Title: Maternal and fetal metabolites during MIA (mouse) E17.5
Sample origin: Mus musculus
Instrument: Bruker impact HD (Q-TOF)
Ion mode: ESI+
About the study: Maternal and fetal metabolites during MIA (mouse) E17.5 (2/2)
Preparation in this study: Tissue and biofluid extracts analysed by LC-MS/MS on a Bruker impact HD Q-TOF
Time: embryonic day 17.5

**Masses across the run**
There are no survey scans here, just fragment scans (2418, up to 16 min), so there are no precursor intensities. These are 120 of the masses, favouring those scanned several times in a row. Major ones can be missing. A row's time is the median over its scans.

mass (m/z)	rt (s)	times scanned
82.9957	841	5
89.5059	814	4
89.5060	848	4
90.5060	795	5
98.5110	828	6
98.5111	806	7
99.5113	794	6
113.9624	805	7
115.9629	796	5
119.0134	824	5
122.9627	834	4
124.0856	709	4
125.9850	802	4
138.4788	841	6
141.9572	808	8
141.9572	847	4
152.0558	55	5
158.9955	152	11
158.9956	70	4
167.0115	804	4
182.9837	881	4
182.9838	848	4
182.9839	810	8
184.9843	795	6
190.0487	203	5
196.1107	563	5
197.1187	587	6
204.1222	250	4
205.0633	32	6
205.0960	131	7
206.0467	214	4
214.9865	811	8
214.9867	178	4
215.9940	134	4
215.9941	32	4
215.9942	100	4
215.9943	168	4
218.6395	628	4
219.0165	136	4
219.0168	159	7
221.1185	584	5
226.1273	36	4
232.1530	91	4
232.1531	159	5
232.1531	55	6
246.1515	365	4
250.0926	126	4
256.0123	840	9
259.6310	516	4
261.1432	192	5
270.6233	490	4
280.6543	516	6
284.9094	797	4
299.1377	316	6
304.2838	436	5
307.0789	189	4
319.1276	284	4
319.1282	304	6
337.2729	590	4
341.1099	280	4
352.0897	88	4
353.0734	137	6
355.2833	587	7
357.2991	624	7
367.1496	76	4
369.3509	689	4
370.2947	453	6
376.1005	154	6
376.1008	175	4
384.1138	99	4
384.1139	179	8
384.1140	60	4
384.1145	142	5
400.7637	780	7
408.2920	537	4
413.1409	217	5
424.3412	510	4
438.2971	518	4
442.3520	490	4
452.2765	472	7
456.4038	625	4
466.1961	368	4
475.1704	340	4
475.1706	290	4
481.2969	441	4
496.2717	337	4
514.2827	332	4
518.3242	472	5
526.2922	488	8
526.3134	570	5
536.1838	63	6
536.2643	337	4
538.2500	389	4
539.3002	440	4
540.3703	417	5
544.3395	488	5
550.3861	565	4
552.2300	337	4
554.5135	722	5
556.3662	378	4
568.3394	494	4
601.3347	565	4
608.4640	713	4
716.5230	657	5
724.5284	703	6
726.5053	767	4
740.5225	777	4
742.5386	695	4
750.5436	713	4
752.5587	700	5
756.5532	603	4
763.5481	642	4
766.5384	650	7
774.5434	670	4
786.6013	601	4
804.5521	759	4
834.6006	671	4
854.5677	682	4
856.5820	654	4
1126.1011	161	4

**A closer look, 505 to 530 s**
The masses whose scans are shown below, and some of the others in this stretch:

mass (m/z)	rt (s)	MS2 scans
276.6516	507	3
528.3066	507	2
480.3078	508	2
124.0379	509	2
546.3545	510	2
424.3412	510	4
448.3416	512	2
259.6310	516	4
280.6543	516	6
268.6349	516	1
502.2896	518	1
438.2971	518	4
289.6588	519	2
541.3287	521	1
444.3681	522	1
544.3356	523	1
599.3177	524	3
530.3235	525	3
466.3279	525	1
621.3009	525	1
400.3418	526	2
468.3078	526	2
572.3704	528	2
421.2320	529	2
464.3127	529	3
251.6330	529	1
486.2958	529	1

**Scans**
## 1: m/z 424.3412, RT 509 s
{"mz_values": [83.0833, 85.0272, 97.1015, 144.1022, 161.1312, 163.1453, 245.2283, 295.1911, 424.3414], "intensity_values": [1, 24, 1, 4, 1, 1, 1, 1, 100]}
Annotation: Ion formula C25H46NO4+; adduct and structure open. A better scan would help confirm this. (p = 0.98).
Peaks:
- 85.0272 = C4H5O2+
- 97.1015 = C7H13+
- 161.1312 = C12H17+
- 424.3414 = C25H46NO4+ (precursor)

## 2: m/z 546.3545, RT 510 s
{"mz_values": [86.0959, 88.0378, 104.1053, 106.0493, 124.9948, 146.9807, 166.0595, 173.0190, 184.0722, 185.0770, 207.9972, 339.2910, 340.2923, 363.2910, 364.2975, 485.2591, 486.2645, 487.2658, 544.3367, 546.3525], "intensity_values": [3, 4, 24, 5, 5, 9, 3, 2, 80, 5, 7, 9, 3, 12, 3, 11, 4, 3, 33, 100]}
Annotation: Likely formula C28H52NO7P ([M+H]+, ion C28H53NO7P+). (p = 0.93). Likely class: Glycerophospholipids.
Peaks:
- 88.0378 = C3H6NO2+
- 106.0493 = C3H8NO3+
- 184.0722 = C5H15NO4P+
- 363.2910 = C26H37N+•
- 546.3525 = C28H53NO7P+ (precursor)

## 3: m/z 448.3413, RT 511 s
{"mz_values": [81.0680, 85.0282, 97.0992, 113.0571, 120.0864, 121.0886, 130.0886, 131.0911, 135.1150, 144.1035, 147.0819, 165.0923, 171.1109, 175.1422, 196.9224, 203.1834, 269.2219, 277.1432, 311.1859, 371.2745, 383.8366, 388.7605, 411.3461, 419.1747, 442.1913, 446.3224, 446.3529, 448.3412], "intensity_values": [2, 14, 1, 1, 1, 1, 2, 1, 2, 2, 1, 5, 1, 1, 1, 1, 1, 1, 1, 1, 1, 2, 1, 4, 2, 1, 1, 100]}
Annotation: Tentative composition C27H46NO4+.

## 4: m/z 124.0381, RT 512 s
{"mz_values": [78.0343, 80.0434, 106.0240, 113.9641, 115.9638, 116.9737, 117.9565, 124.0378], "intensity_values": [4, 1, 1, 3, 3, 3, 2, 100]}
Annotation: Tentative composition C6H6NO2+.

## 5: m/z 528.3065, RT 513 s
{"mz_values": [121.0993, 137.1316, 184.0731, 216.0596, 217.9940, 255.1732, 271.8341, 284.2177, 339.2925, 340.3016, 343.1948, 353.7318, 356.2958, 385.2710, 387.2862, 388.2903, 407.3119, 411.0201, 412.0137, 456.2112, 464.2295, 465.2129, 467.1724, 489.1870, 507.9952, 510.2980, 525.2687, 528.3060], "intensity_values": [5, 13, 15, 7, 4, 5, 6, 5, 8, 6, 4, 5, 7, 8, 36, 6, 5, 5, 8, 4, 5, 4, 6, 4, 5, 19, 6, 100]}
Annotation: Tentative composition C27H47NO7P+.

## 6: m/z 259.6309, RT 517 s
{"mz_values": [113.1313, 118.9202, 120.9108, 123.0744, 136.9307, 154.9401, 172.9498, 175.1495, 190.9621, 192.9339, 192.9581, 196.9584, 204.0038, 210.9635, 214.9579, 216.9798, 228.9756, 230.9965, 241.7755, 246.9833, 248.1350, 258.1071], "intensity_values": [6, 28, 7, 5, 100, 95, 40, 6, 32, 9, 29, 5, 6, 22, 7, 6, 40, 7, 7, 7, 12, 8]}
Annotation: Likely inorganic or metal-containing ion. (p = 0.80)

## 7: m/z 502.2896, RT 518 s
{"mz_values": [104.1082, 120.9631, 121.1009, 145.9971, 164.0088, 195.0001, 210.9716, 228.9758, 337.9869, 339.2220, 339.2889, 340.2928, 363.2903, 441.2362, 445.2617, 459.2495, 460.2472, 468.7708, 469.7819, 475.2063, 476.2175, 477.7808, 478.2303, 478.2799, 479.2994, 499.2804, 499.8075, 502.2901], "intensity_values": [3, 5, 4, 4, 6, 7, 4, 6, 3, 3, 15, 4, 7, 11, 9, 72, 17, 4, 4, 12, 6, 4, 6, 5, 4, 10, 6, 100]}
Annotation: Ion formula C23H46NNaO7P+; adduct and structure open.

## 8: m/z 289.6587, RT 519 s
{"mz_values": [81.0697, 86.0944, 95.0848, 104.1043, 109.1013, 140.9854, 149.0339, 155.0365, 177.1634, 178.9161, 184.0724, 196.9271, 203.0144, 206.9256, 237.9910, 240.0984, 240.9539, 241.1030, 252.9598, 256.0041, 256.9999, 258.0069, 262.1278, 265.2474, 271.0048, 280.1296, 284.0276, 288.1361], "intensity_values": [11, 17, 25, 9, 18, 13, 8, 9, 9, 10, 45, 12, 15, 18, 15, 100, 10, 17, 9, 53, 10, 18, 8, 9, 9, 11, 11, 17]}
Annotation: Fragments with one fitting formula: 81.0697 C6H9+. No confident formula. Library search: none.

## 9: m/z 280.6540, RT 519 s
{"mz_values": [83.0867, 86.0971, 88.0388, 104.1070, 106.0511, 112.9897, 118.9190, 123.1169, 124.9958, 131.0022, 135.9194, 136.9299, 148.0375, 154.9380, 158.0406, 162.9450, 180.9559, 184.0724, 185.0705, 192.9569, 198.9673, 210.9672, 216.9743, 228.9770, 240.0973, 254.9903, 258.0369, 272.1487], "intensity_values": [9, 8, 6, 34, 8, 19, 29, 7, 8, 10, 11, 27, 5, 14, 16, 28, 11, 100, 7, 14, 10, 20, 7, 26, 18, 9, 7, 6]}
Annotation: Likely inorganic or metal-containing ion. (p = 0.80)

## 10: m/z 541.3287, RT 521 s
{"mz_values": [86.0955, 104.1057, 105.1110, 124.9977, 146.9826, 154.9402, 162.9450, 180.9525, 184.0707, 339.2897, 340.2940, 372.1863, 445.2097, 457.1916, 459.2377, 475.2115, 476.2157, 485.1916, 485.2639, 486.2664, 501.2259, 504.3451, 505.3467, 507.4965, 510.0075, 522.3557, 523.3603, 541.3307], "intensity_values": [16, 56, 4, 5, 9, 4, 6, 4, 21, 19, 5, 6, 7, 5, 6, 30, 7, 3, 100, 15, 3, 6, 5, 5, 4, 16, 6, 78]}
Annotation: Neutral losses: C4H8 to 485.2639. Fragments with one fitting formula: 104.1057 C5H14NO+, 86.0955 C5H12N+. No confident formula. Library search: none.

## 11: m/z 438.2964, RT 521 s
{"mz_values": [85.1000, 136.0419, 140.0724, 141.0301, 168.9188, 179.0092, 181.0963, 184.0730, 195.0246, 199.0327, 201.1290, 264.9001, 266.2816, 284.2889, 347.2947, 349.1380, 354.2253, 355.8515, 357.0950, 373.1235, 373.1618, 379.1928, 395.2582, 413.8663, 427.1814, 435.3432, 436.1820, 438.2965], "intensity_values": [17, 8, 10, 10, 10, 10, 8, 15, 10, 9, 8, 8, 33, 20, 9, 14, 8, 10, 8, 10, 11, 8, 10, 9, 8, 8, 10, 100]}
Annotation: Tentative composition C21H45NO6P+.

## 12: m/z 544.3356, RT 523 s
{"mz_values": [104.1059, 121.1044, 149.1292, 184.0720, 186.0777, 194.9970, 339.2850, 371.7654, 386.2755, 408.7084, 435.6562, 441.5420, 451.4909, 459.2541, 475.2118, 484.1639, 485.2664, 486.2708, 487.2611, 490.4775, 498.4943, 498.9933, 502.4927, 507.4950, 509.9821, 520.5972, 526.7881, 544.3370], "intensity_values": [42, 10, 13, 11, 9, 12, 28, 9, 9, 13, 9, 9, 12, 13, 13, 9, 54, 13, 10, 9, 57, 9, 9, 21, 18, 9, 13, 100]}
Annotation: Tentative composition C26H52NNaO7P+.

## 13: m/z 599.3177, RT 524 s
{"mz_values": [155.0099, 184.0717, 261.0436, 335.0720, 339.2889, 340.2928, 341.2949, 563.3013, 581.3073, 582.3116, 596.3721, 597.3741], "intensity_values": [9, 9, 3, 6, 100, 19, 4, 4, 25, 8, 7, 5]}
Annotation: Likely formula C27H51O12P ([M+H]+, ion C27H52O12P+). (p = 0.95).
Peaks:
- 155.0099 = C3H8O5P+
- 335.0720 = C9H20O11P+
- 339.2889 = C21H39O3+
- 581.3073 = C27H50O11P+

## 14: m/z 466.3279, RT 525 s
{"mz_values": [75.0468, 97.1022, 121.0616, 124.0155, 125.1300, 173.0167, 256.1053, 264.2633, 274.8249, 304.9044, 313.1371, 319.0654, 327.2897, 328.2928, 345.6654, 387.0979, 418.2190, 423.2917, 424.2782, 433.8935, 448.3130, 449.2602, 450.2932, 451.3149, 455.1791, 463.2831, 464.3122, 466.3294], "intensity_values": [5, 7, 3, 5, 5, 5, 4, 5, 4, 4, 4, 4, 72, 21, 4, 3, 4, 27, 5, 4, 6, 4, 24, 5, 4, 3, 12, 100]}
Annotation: Tentative composition C23H49NO6P+. A better scan would help confirm this.

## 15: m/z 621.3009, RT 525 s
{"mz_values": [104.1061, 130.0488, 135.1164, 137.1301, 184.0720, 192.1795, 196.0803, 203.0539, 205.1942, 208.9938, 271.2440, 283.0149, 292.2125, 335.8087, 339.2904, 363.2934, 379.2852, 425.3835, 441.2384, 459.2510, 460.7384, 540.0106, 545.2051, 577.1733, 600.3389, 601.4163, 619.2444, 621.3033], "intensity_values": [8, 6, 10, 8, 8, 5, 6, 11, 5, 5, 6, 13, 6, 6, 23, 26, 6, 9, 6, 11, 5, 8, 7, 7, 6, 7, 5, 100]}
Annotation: Comes out with scan 13, and the two masses fit one molecule, C27H51O12P, as [M+H]+ there and [M+Na]+ here. From this scan alone: Neutral losses: C6H12O6 to 441.2384. Fragments with one fitting formula: 135.1164 C10H15+, 130.0488 C5H8NO3+, 104.1061 C5H14NO+. No confident formula. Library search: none.

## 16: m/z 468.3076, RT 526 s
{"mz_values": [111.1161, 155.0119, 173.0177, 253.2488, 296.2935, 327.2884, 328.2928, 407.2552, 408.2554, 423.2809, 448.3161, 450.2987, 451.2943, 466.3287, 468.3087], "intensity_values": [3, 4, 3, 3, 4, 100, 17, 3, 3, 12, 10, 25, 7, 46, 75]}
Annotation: Lipid: LPE 17:0 (C22H46NO7P, [M+H]+).
Peaks:
- 327.2884 = C20H39O3+
- 468.3087 = C22H47NO7P+ (precursor)

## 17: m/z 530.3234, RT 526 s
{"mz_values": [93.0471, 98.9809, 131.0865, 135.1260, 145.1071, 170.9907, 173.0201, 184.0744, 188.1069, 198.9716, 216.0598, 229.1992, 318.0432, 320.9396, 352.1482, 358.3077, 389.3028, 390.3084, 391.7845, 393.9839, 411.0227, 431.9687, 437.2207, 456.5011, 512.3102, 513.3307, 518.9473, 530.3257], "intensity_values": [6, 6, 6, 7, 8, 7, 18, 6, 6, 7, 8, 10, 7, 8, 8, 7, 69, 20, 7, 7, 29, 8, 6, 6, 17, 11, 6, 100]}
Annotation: The ion is best explained as C27H49NO7P+.
Peaks:
- 173.0201 = C3H10O6P+
- 188.1069 = C12H14NO+
- 352.1482 = C14H27NO7P+
- 358.3077 = C24H40NO+
- 389.3028 = C25H41O3+
- 512.3102 = C27H47NO6P+
- 530.3257 = C27H49NO7P+ (precursor)

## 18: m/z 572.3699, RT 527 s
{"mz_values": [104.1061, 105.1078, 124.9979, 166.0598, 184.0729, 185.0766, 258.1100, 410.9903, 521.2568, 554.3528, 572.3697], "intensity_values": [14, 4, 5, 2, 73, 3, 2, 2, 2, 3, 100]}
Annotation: Lipid: LPC 22:4 (C30H54NO7P, [M+H]+).
Peaks:
- 104.1061 = C5H14NO+
- 184.0729 = C5H15NO4P+
- 572.3697 = C30H55NO7P+ (precursor)

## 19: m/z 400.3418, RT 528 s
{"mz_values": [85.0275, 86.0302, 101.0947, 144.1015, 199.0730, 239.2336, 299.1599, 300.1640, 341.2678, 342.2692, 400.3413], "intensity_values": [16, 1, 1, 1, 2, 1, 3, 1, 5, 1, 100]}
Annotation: [M+H]+ of CAR 16:0, C23H45NO4 (rule-based lipid annotation).
Peaks:
- 85.0275 = C4H5O2+
- 144.1015 = C7H14NO2+
- 341.2678 = C20H37O4+
- 400.3413 = C23H46NO4+ (precursor)

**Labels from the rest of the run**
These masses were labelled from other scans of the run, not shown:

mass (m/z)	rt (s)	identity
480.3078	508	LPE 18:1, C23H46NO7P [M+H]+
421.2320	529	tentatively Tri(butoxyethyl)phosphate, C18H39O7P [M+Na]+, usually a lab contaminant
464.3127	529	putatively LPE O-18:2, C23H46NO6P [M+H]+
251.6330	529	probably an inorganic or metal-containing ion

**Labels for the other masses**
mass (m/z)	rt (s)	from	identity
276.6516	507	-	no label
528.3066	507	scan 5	tentatively C27H47NO7P+
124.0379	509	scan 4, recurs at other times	tentatively C6H6NO2+ (perhaps background, or a peak's tail)
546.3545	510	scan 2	probably C28H52NO7P [M+H]+
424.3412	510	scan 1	probably C25H46NO4+
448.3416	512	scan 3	tentatively C27H46NO4+
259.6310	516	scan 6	probably an inorganic or metal-containing ion
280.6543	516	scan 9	probably an inorganic or metal-containing ion
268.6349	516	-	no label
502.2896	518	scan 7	probably C23H46NNaO7P+
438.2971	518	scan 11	tentatively C21H45NO6P+
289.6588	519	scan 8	no label
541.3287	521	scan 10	no label
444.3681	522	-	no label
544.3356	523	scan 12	tentatively C26H52NNaO7P+
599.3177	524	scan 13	probably C27H51O12P [M+H]+
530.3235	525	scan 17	C27H49NO7P+
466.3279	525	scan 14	tentatively C23H49NO6P+
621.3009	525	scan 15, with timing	probably [M+Na]+ of the molecule that gives 599.3177 (C27H51O12P)
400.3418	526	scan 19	CAR 16:0, C23H45NO4 [M+H]+
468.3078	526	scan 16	LPE 17:0, C22H46NO7P [M+H]+
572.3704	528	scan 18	LPC 22:4, C30H54NO7P [M+H]+
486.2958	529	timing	probably [M+Na]+ of the molecule that gives 464.3127 (putatively LPE O-18:2)

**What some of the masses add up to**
- At 524 s, 2 masses probably come from one molecule, C27H51O12P: 599.3177 [M+H]+ and 621.3009 [M+Na]+.
- At 529 s, 2 masses probably come from one molecule, putatively LPE O-18:2 (C23H46NO6P): 464.3127 [M+H]+ and 486.2958 [M+Na]+.